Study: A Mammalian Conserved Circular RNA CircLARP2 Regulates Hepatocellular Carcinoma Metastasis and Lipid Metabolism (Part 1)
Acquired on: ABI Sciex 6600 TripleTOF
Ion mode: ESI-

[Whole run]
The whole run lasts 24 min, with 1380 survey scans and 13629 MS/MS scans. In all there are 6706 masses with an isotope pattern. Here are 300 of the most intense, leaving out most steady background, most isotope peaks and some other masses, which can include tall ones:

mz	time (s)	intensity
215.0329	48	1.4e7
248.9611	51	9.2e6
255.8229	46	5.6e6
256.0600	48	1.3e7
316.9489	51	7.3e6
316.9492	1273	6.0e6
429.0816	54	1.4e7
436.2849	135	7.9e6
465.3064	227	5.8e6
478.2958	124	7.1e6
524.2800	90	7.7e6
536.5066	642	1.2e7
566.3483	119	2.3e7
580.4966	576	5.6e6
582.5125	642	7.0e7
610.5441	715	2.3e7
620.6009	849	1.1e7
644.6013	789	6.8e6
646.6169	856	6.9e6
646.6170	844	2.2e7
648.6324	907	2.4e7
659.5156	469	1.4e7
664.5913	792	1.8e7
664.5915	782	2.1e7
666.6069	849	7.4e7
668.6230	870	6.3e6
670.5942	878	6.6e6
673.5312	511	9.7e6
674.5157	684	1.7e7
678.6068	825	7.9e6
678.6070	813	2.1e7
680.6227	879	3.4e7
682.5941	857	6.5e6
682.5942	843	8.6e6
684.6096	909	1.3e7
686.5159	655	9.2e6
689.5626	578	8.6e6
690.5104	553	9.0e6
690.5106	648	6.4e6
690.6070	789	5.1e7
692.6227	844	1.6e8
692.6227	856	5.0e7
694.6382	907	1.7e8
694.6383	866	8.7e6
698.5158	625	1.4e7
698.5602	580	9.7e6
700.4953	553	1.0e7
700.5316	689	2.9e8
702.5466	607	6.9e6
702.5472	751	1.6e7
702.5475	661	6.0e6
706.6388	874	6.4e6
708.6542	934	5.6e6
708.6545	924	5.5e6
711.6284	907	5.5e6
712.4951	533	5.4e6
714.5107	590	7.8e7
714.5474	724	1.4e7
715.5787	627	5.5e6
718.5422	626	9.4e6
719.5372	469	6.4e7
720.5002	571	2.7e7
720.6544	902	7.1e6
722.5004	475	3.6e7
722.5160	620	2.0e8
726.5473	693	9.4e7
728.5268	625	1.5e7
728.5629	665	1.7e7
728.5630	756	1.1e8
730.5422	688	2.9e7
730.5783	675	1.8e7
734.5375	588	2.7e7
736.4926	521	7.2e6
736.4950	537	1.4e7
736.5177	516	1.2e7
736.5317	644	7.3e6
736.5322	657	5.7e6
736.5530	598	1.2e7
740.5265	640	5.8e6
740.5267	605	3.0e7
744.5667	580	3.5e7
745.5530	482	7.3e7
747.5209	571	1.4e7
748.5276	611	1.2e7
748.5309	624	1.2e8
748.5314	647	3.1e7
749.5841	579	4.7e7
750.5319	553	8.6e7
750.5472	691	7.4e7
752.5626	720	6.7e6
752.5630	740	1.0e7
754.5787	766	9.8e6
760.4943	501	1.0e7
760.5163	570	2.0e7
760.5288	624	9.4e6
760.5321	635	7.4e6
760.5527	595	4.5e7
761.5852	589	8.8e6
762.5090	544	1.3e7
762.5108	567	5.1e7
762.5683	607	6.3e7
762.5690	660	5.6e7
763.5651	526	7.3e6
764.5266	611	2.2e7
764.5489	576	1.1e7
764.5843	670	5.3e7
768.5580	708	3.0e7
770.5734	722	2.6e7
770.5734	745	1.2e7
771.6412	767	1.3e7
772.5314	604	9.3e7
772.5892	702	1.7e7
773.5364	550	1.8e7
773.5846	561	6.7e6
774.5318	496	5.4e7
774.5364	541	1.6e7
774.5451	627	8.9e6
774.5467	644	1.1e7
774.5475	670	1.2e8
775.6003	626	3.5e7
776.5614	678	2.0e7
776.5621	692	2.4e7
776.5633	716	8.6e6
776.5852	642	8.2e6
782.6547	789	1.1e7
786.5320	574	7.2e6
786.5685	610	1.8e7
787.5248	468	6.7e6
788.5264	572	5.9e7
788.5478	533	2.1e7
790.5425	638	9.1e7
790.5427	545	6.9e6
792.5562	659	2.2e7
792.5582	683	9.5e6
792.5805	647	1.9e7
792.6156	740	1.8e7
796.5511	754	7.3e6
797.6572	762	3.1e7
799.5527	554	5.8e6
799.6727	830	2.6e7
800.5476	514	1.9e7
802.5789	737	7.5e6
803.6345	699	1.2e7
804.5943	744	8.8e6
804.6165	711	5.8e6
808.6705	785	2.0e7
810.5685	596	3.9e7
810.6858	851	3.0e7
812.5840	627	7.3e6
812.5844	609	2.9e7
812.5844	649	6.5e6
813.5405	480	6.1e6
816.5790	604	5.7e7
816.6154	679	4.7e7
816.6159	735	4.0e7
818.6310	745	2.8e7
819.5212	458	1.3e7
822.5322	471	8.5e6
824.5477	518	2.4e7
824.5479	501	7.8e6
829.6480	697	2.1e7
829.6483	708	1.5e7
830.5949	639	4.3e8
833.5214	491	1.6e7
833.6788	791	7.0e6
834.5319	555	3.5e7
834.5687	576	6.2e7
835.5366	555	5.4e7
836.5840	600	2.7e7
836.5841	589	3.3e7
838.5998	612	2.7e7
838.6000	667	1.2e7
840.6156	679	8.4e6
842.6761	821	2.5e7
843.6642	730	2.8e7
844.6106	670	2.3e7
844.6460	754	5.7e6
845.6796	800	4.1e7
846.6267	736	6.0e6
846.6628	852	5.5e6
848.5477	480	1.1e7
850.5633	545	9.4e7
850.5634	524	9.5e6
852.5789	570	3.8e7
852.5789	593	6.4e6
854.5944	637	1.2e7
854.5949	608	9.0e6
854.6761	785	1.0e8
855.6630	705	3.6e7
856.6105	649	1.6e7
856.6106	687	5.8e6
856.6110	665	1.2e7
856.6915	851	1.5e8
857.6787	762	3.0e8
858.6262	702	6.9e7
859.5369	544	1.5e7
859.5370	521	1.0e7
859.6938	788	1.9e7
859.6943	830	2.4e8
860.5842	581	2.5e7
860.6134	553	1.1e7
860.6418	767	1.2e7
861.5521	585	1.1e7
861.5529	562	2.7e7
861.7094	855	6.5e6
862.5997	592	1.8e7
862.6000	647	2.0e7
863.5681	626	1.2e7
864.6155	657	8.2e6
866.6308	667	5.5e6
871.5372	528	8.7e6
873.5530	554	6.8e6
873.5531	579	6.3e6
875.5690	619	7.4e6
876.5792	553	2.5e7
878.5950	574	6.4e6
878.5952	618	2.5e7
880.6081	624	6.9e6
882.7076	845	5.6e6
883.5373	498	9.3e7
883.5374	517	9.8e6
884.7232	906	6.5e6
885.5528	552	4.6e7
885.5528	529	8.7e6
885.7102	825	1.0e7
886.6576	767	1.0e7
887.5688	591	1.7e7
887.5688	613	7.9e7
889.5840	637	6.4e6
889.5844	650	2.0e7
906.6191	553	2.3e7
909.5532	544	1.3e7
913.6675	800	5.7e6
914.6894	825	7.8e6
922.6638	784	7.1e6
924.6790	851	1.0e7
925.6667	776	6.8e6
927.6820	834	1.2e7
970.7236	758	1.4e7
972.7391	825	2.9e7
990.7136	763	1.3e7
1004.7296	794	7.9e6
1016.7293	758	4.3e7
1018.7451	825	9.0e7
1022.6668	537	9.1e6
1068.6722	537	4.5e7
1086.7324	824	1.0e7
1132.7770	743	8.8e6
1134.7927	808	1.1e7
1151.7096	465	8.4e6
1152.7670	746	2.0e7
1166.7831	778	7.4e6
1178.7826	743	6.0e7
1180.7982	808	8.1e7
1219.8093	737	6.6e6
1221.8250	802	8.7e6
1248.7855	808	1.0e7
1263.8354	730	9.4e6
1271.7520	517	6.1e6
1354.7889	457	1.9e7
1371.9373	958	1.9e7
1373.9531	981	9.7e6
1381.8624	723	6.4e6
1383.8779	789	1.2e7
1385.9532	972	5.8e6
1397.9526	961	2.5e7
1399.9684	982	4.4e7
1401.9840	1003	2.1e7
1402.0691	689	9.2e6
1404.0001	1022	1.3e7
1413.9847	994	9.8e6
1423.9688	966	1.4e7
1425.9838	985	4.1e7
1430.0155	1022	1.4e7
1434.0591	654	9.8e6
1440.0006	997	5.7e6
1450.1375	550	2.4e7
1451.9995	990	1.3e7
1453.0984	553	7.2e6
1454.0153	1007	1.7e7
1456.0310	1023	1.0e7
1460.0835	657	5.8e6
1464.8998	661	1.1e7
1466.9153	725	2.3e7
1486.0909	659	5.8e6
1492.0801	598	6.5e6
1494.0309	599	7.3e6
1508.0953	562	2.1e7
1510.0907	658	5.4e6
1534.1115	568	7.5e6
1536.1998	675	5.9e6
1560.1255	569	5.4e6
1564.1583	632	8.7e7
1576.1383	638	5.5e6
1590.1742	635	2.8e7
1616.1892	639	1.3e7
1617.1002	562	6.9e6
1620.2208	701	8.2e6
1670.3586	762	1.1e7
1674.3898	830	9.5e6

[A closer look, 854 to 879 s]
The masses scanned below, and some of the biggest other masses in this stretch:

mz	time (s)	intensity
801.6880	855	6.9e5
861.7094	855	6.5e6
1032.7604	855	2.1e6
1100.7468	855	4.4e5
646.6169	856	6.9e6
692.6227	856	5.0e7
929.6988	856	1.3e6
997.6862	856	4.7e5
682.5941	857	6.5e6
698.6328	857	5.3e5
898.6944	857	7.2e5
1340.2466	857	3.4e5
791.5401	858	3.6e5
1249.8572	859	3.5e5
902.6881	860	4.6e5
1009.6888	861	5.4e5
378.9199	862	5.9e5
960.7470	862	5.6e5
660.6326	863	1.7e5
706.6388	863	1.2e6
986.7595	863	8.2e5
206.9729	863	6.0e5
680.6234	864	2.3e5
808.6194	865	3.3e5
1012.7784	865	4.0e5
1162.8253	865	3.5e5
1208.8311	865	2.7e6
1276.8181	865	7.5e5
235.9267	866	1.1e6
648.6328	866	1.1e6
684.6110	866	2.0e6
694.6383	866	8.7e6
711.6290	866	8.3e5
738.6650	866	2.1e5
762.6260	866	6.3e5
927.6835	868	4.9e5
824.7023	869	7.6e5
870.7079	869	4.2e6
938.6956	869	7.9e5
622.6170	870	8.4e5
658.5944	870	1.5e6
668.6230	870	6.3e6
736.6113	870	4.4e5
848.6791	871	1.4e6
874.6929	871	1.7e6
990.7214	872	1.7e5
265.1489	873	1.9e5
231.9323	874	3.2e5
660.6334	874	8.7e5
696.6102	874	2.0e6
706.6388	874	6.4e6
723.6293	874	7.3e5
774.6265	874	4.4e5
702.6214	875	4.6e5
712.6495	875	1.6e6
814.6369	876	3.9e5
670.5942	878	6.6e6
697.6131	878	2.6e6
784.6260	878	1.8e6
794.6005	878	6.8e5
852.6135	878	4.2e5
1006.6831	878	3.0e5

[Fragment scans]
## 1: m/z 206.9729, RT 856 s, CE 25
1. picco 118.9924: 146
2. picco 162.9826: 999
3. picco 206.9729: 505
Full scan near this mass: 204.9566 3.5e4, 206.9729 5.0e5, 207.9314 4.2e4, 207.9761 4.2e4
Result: Reads as inorganic or metal-containing ion. Estimated probability 0.80.

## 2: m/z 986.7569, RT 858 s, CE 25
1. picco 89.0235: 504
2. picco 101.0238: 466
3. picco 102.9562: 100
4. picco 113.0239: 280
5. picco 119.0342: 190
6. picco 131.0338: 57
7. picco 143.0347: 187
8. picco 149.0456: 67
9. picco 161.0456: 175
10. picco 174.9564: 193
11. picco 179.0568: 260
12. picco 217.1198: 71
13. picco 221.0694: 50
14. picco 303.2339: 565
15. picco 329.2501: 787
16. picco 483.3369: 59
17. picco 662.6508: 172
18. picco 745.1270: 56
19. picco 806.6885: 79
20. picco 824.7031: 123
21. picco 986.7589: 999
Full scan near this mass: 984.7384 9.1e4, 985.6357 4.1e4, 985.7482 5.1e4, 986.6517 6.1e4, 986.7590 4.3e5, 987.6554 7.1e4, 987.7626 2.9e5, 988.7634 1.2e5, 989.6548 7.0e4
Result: A weak lead: Hex2Cer 43:1;O2, C55H105NO13, [M-H]-. Another ion of the same compound would help confirm this. Estimated probability 0.69.
Peak assignments: 101.0238 C4H5O3-; 113.0239 C5H5O3-; 143.0347 C6H7O4-; 149.0456 C5H9O5-; 161.0456 C6H9O5-; 179.0568 C6H11O6-; 303.2339 C20H31O2-; 329.2501 C22H33O2-; 806.6885 C49H92NO7-; 824.7031 C49H94NO8-; 986.7589 C55H104NO13- (precursor)

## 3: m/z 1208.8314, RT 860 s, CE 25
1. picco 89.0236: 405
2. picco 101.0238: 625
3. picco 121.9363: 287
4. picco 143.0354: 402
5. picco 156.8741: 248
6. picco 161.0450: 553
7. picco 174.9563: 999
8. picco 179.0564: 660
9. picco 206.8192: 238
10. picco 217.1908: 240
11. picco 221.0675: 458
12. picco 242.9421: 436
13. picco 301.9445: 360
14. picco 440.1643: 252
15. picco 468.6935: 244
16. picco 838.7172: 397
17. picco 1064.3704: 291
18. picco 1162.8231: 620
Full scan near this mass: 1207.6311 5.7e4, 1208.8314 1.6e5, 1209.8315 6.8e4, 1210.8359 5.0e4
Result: Best ion formula, uncertain: C63H118NO20-.

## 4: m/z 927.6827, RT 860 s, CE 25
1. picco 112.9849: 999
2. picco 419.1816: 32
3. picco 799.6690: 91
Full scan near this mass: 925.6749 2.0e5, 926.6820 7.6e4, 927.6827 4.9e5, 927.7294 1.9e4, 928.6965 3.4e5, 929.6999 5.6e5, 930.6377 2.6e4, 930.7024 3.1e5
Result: The ion is C49H97N2NaO10P-. Another ion of the same compound would help confirm this.

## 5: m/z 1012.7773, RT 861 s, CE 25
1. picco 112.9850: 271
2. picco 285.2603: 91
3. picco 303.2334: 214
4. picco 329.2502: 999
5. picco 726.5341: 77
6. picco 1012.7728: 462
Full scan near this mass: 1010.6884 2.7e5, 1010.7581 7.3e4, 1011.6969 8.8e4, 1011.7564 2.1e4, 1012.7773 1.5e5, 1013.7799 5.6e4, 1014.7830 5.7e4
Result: Ion C61H107NO8P-, likely [M-H]- of C61H108NO8P; structure open. Estimated probability 0.83. Class: Glycerophospholipids.
Peak assignments: 285.2603 C21H33-; 303.2334 C20H31O2-; 329.2502 C22H33O2-; 1012.7728 C61H107NO8P- (precursor)
Candidates for C61H108NO8P [M-H]-, with the chance of each: 0.17 CCCCC=CCCCCCCCCCCC=COCC(COP(=O)(O)OCCNC(=O)CCCCCCCCCCCCCCC)OC(=O)CCC=CCC=CCC=CCC=CCC=CCCCCC; 0.12 CCCCCC=CCC=CCC=CCC=CCC=CCCC(=O)OC(COC=CCCCCCCCCCCCCCC)COP(=O)(O)OCCNC(=O)CCCCCCCC=CCCCCCCCC; 0.71 other

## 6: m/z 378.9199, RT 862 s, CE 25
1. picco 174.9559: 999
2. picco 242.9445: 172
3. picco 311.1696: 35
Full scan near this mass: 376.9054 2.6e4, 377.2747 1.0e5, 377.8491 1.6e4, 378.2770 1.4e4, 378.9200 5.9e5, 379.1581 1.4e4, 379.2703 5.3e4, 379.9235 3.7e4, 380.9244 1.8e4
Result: Reads as inorganic or metal-containing ion. Estimated probability 0.80.

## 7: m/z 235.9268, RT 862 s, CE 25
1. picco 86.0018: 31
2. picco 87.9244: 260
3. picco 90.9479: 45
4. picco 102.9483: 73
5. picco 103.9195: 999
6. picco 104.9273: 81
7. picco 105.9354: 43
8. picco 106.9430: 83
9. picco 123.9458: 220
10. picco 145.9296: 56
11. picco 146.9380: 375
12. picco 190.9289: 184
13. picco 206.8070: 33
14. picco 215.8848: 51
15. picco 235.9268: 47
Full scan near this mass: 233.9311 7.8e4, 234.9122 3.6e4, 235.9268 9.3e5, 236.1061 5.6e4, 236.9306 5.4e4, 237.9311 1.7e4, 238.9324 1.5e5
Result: Reads as inorganic or metal-containing ion. Estimated probability 0.80.

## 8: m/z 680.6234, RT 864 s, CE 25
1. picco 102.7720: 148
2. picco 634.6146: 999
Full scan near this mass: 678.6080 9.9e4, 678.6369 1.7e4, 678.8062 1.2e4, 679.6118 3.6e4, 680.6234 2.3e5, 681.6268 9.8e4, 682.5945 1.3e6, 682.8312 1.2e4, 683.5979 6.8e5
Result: Best ion formula, uncertain: C42H82NO5-. A better scan would help confirm this. Estimated probability 0.90.
Peak assignments: 634.6146 C41H80NO3- (loss of CH2O2)

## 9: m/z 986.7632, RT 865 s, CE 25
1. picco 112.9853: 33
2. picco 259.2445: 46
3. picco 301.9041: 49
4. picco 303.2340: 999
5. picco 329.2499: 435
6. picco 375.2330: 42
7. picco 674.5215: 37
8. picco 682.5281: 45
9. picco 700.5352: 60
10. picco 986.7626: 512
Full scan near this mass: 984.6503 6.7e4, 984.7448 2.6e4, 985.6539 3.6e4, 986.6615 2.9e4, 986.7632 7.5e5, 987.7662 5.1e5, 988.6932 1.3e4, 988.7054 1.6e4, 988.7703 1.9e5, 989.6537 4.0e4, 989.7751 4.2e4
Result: Ion C59H105NO8P-, likely [M-H]- of C59H106NO8P; structure open. Estimated probability 0.80.
Peak assignments: 259.2445 C19H31-; 303.2340 C20H31O2-; 329.2499 C22H33O2-; 986.7626 C59H105NO8P- (precursor)
Candidates for C59H106NO8P [M-H]-, with the chance of each: 0.20 CCC=CCC=CCC=CCC=CCCCCCCC(=O)OC(COC=CCCCCCCCCC=CCCCCCC)COP(=O)(O)OCCNC(=O)CCCCCCCCCCCCCCC; 0.11 CCC=CCC=CCC=CCC=CCCCCCCC(=O)OC(COC=CCCCCCCCCCCCCCC)COP(=O)(O)OCCNC(=O)CCCCCCCC=CCCCCCCCC; 0.03 CCCCCC=CCC=CCC=CCC=CCCCC(=O)OC(COC=CCCCCCCCCC=CCCCCCCCC)COP(=O)(O)OCCNC(=O)CCCCCCCCCCCCC; 0.66 other

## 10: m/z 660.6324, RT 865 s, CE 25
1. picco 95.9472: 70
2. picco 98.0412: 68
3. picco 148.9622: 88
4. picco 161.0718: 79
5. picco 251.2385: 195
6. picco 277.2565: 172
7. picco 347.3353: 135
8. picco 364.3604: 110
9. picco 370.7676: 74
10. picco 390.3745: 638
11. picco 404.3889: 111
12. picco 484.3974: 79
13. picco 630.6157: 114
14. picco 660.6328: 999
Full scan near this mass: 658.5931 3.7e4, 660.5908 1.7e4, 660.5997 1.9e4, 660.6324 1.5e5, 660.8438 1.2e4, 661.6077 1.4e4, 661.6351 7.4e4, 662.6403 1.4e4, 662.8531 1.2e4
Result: The ion is C43H82NO3-. A better scan would help confirm this.

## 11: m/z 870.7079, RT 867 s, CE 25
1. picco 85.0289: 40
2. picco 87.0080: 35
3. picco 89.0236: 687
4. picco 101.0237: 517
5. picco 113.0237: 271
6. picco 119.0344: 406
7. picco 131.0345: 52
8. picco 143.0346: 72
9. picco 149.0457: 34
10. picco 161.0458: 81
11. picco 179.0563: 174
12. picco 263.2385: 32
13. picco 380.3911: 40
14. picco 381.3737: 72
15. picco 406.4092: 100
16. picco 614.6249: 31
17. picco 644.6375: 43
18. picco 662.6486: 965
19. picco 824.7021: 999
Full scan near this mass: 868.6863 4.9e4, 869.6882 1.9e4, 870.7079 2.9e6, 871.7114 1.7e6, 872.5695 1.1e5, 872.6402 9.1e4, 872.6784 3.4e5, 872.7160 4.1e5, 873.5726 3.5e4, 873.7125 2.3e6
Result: The ion is C50H96NO10-. Estimated probability 0.99. Class: Sphingolipids.
Peak assignments: 131.0345 C5H7O4-; 143.0346 C6H7O4-; 161.0458 C6H9O5-; 179.0563 C6H11O6-; 644.6375 C43H82NO2-; 662.6486 C43H84NO3-; 824.7021 C49H94NO8- (loss of CH2O2)

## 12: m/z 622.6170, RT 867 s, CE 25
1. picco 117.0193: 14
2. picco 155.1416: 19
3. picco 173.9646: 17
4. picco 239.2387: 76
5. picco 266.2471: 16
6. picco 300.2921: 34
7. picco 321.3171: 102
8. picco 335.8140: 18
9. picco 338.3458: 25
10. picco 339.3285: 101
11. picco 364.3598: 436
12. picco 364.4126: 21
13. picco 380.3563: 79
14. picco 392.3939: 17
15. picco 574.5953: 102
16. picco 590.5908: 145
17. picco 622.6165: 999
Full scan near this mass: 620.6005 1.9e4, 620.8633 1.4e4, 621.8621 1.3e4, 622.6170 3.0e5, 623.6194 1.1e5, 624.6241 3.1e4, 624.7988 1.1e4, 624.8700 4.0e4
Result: The ion is C40H80NO3-. Estimated probability 1.00.
Peak assignments: 239.2387 C16H31O-; 300.2921 C18H38NO2-; 321.3171 C22H41O-; 339.3285 C22H43O2-; 364.3598 C24H46NO-; 574.5953 C39H76NO- (loss of CH4O2); 590.5908 C39H76NO2- (loss of CH4O); 622.6165 C40H80NO3- (precursor)

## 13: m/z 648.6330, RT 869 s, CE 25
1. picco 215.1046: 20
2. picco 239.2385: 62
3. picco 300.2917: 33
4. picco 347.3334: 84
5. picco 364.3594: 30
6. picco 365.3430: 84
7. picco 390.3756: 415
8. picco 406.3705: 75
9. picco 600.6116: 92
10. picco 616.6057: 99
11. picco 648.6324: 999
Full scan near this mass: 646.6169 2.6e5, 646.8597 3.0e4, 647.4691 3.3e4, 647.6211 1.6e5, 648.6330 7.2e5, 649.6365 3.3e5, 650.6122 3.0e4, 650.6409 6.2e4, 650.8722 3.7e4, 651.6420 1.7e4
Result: The ion is C42H82NO3-. Estimated probability 1.00. Class: Sphingolipids.
Peak assignments: 239.2385 C16H31O-; 300.2917 C18H38NO2-; 347.3334 C24H43O-; 364.3594 C24H46NO-; 365.3430 C24H45O2-; 390.3756 C26H48NO-; 406.3705 C26H48NO2-; 600.6116 C41H78NO- (loss of CH4O2); 616.6057 C41H78NO2- (loss of CH4O); 648.6324 C42H82NO3- (precursor)

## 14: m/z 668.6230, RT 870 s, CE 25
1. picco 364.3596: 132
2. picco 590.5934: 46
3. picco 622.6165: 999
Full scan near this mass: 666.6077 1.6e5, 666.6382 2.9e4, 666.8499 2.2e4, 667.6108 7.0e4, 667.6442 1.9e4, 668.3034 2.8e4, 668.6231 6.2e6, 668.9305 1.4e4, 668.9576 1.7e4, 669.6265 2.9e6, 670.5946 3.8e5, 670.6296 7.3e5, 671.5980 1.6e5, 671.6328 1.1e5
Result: Comes out with scan 12, and the two masses fit one molecule, C40H81NO3, as [M-H]- there and [M+HCOO]- here. So this ion is probably C41H82NO5-.
Peak assignments: 364.3596 C24H46NO-; 622.6165 C40H80NO3- (loss of CH2O2)

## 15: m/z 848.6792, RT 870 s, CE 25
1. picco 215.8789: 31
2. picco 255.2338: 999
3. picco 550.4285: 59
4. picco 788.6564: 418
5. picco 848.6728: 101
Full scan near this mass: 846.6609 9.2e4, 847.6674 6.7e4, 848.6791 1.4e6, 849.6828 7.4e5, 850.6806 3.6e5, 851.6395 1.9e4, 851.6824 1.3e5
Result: Ion C47H95NO9P-, likely [M+HCOO]- of C46H94NO7P; structure open. Estimated probability 0.99. Class: Glycerophospholipids.
Peak assignments: 255.2338 C16H31O2-; 788.6564 C45H91NO7P- (loss of C2H4O2); 848.6728 C47H95NO9P- (precursor)

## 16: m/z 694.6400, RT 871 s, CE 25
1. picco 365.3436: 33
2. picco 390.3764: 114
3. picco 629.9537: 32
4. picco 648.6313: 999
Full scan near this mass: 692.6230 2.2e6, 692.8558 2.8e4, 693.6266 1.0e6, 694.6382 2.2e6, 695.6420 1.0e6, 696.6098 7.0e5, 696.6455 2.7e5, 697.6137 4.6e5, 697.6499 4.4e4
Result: Comes out with scan 13, and the two masses fit one molecule, C42H83NO3, as [M-H]- there and [M+HCOO]- here. That would make the ion C43H84NO5-.
Peak assignments: 390.3764 C26H48NO-; 648.6313 C42H82NO3- (loss of CH2O2)

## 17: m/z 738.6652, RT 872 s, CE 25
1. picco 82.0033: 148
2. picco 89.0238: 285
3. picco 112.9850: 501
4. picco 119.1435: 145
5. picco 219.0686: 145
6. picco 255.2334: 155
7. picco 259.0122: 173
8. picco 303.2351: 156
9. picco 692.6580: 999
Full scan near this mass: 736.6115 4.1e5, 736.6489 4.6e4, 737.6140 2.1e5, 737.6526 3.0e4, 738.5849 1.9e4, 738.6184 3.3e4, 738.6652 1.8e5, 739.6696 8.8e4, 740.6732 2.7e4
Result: Best ion formula, uncertain: C45H88NO6-. A better scan would help confirm this. Estimated probability 0.79.
Peak assignments: 89.0238 C3H5O3-; 255.2334 C16H31O2-; 692.6580 C44H86NO4- (loss of CH2O2)

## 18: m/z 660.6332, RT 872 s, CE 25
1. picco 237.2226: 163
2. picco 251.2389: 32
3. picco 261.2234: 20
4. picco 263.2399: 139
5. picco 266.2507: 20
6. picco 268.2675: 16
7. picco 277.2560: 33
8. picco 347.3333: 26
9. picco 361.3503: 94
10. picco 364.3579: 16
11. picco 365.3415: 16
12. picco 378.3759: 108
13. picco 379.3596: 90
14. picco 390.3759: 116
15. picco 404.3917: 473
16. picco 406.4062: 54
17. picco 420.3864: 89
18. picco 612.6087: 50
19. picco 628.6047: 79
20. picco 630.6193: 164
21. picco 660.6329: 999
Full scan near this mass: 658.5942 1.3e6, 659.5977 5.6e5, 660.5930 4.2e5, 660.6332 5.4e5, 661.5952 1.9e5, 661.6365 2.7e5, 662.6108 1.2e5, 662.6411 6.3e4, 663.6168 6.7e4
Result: The ion is C43H82NO3-. Estimated probability 0.99. Class: Sphingolipids.
Peak assignments: 237.2226 C16H29O-; 251.2389 C17H31O-; 261.2234 C18H29O-; 266.2507 C17H32NO-; 347.3333 C24H43O-; 378.3759 C25H48NO-; 379.3596 C25H47O2-; 390.3759 C26H48NO-; 404.3917 C27H50NO-; 406.4062 C27H52NO-; 420.3864 C27H50NO2-; 628.6047 C42H78NO2- (loss of CH4O); 660.6329 C43H82NO3- (precursor)

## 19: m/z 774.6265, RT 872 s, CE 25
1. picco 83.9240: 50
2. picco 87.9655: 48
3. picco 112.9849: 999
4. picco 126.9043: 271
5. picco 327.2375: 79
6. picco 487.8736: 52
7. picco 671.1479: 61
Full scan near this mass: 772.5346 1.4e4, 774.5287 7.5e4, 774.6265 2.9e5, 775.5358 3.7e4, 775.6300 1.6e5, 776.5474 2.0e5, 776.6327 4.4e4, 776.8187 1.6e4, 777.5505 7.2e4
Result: Elutes with scan 18, and the two masses fit one molecule, C43H83NO3, as [M-H]- there and [M+CF3COO]- here. Going by this scan only: Best ion formula, uncertain: C45H85NNaO7-. Another ion of the same compound would help confirm this.

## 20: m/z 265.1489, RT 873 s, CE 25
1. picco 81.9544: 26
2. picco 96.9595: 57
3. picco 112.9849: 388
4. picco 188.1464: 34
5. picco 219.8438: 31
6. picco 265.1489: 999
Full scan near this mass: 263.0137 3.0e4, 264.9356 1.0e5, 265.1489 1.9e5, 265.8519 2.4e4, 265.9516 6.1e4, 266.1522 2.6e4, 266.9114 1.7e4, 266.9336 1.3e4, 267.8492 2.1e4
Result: Best ion formula, uncertain: C12H25O4S-.

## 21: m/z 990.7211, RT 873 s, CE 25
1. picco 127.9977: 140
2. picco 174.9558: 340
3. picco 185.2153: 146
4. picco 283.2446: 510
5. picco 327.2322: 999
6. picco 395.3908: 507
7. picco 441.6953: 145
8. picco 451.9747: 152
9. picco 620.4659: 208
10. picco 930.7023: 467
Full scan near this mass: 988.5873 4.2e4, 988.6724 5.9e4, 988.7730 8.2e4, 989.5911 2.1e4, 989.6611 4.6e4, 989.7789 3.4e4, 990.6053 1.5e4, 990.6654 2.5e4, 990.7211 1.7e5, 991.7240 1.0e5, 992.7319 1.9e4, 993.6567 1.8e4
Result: [M+HCOO]- of PC 48:6, C56H100NO8P. Estimated probability 0.90.
Peak assignments: 283.2446 C21H31-; 327.2322 C15H36O5P-; 395.3908 C26H51O2-; 620.4659 C37H64O7-•

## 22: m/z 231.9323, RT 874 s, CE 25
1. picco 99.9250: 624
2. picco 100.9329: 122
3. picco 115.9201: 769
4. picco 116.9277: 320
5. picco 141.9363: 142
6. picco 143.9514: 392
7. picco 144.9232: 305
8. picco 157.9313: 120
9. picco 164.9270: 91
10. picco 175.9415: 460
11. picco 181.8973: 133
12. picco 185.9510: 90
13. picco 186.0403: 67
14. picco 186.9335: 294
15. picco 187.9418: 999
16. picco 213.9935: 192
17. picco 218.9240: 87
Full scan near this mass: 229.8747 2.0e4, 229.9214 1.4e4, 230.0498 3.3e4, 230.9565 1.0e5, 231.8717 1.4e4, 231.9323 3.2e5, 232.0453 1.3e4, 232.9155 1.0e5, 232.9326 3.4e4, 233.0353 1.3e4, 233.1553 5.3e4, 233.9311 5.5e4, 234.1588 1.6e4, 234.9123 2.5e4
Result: Reads as inorganic or metal-containing ion. Estimated probability 0.80.

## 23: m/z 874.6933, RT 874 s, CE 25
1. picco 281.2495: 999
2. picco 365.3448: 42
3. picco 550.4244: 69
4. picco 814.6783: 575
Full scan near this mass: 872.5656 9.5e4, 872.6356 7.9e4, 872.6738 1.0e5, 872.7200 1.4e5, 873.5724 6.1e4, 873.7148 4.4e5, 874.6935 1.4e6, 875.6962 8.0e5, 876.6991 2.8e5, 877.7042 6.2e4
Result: A weak lead: PC O-40:1, C48H96NO7P, [M+HCOO]-. Estimated probability 0.67.
Peak assignments: 281.2495 C18H33O2-; 365.3448 C24H45O2-; 550.4244 C29H61NO6P-

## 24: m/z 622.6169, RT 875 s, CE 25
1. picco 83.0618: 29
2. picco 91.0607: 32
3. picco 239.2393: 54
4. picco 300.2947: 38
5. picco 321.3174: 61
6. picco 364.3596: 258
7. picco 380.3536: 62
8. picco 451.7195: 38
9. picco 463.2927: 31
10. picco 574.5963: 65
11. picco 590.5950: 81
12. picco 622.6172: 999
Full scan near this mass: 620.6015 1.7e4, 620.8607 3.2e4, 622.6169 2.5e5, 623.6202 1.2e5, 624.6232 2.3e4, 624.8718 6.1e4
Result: A weak lead: Cer 40:0;O2, C40H81NO3, [M-H]-. Estimated probability 0.50.
Peak assignments: 239.2393 C16H31O-; 321.3174 C22H41O-; 364.3596 C24H46NO-; 380.3536 C24H46NO2-; 574.5963 C39H76NO- (loss of CH4O2); 622.6172 C40H80NO3- (precursor)

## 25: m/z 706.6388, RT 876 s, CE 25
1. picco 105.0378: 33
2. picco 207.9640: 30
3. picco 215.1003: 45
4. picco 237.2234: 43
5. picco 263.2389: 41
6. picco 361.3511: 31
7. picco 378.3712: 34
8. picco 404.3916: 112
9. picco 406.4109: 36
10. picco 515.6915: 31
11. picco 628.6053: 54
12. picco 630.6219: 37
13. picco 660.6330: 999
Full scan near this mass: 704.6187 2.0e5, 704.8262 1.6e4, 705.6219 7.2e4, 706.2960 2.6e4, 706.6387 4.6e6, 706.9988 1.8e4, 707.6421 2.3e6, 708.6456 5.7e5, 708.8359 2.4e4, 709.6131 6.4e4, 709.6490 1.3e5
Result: Appears at about the same time as scan 18, and together they fit one molecule, C43H83NO3, as [M-H]- there and [M+HCOO]- here. That would make the ion C44H84NO5-.
Peak assignments: 237.2234 C16H29O-; 263.2389 C18H31O-; 404.3916 C27H50NO-; 628.6053 C42H78NO2- (loss of C2H6O3); 660.6330 C43H82NO3- (loss of CH2O2)

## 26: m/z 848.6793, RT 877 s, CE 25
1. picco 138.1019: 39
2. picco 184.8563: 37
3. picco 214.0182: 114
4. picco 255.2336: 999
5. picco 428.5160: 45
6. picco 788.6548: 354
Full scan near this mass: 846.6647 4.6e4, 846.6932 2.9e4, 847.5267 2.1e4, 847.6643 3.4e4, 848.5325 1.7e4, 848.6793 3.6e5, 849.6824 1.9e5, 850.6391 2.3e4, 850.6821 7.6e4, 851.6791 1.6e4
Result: A weak lead: PC O-38:0, C46H94NO7P, [M+HCOO]-. Estimated probability 0.53.
Peak assignments: 255.2336 C16H31O2-; 788.6548 C45H91NO7P- (loss of C2H4O2)

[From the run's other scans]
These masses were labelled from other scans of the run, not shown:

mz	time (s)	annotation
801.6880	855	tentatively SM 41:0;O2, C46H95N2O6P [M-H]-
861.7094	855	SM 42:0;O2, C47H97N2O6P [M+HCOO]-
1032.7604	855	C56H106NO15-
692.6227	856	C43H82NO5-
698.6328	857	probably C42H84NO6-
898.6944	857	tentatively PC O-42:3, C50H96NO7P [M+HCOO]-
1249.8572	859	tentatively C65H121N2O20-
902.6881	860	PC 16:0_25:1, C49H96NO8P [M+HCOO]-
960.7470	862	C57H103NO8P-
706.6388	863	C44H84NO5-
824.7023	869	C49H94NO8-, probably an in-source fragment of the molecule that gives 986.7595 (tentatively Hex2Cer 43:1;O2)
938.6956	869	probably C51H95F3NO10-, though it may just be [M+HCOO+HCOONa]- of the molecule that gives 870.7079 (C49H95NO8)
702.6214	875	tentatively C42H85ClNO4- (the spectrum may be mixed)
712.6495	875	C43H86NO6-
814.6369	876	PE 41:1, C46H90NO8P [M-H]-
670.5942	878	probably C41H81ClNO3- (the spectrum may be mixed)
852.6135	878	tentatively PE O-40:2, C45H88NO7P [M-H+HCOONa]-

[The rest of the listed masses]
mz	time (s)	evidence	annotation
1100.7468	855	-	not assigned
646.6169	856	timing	probably [M-H]- of the molecule that gives 692.6227 (C42H81NO3)
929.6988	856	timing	probably [M+HCOO+HCOONa]- of the molecule that gives 861.7094 (SM 42:0;O2)
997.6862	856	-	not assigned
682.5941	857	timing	probably [M+Cl]- of the molecule that gives 692.6227 (C42H81NO3)
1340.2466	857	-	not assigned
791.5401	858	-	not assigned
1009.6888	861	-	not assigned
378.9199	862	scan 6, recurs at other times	probably an inorganic or metal-containing ion (perhaps background, or a peak's tail)
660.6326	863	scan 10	probably C43H82NO3-
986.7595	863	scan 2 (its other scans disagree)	tentatively Hex2Cer 43:1;O2, C55H105NO13 [M-H]-
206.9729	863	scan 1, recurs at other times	probably an inorganic or metal-containing ion (perhaps background, or a peak's tail)
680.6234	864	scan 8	tentatively C42H82NO5-
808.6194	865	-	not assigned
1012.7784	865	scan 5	probably C61H108NO8P [M-H]-
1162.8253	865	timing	probably [M-H]- of the molecule that gives 1208.8311 (tentatively C62H117NO18)
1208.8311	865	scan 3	tentatively C63H118NO20-, which with 1162.8253 and 1276.8181 fits [M+HCOO]- of C62H117NO18
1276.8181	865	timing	probably [M+HCOO+HCOONa]- of the molecule that gives 1208.8311 (tentatively C62H117NO18)
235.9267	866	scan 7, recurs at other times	probably an inorganic or metal-containing ion (perhaps background, or a peak's tail)
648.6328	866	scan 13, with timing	probably [M-H]- of the molecule that gives 694.6383 (C42H83NO3)
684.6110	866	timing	probably [M+Cl]- of the molecule that gives 694.6383 (C42H83NO3)
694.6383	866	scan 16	C43H84NO5-, which with 648.6328, 684.6110, 711.6290 and 762.6260 fits [M+HCOO]- of C42H83NO3
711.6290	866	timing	probably [M+NO3]- of the molecule that gives 694.6383 (C42H83NO3)
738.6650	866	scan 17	tentatively C45H88NO6-
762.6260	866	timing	probably [M+HCOO+HCOONa]- of the molecule that gives 694.6383 (C42H83NO3)
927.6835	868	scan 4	probably C49H97N2NaO10P-
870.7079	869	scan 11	C50H96NO10-
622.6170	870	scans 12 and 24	tentatively Cer 40:0;O2, C40H81NO3 [M-H]-
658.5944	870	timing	probably [M+Cl]- of the molecule that gives 622.6170 (tentatively Cer 40:0;O2)
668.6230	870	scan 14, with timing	probably [M+HCOO]- of the molecule that gives 622.6170 (tentatively Cer 40:0;O2)
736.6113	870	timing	probably [M+CF3COO]- of the molecule that gives 622.6170 (tentatively Cer 40:0;O2)
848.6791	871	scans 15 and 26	tentatively PC O-38:0, C46H94NO7P [M+HCOO]-
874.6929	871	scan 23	tentatively PC O-40:1, C48H96NO7P [M+HCOO]-
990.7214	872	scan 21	PC 48:6, C56H100NO8P [M+HCOO]-
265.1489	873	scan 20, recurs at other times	tentatively C12H25O4S- (perhaps background, or a peak's tail)
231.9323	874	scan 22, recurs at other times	probably an inorganic or metal-containing ion (perhaps background, or a peak's tail)
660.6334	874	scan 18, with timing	probably [M-H]- of the molecule that gives 706.6388 (C43H83NO3)
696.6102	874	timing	probably [M+Cl]- of the molecule that gives 706.6388 (C43H83NO3)
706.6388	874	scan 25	C44H84NO5-, which with 660.6334, 696.6102, 723.6293 and 774.6265 fits [M+HCOO]- of C43H83NO3
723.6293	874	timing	probably [M+NO3]- of the molecule that gives 706.6388 (C43H83NO3)
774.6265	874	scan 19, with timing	probably [M+HCOO+HCOONa]- of the molecule that gives 706.6388 (C43H83NO3)
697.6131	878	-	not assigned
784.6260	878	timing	probably [M-H]- of the molecule that gives 852.6135 (tentatively PE O-40:2)
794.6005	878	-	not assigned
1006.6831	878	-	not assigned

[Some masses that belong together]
- At 855 s, 2 masses probably come from one molecule, SM 42:0;O2 (C47H97N2O6P): 861.7094 [M+HCOO]- and 929.6988 [M+HCOO+HCOONa]-.
- At 856 s, 3 masses probably come from one molecule, C42H81NO3: 692.6227 [M+HCOO]-, 646.6169 [M-H]- and 682.5941 [M+Cl]-.
- At 863 s, 2 masses probably come from one molecule, tentatively Hex2Cer 43:1;O2 (C55H105NO13): 986.7595 [M-H]- and 824.7023 fragment.
- At 865 s, 3 masses probably come from one molecule, C62H117NO18: 1208.8311 [M+HCOO]-, 1162.8253 [M-H]- and 1276.8181 [M+HCOO+HCOONa]-.
- At 866 s, 5 masses probably come from one molecule, C42H83NO3: 694.6383 [M+HCOO]-, 648.6328 [M-H]-, 684.6110 [M+Cl]-, 711.6290 [M+NO3]- and 762.6260 [M+HCOO+HCOONa]-.
- At 870 s, 4 masses probably come from one molecule, tentatively Cer 40:0;O2 (C40H81NO3): 622.6170 [M-H]-, 668.6230 [M+HCOO]-, 658.5944 [M+Cl]- and 736.6113 [M+CF3COO]-.
- At 874 s, 5 masses probably come from one molecule, C43H83NO3: 706.6388 [M+HCOO]-, 660.6334 [M-H]-, 696.6102 [M+Cl]-, 723.6293 [M+NO3]- and 774.6265 [M+HCOO+HCOONa]-.
- At 878 s, 2 masses probably come from one molecule, tentatively PE O-40:2 (C45H88NO7P): 852.6135 [M-H+HCOONa]- and 784.6260 [M-H]-.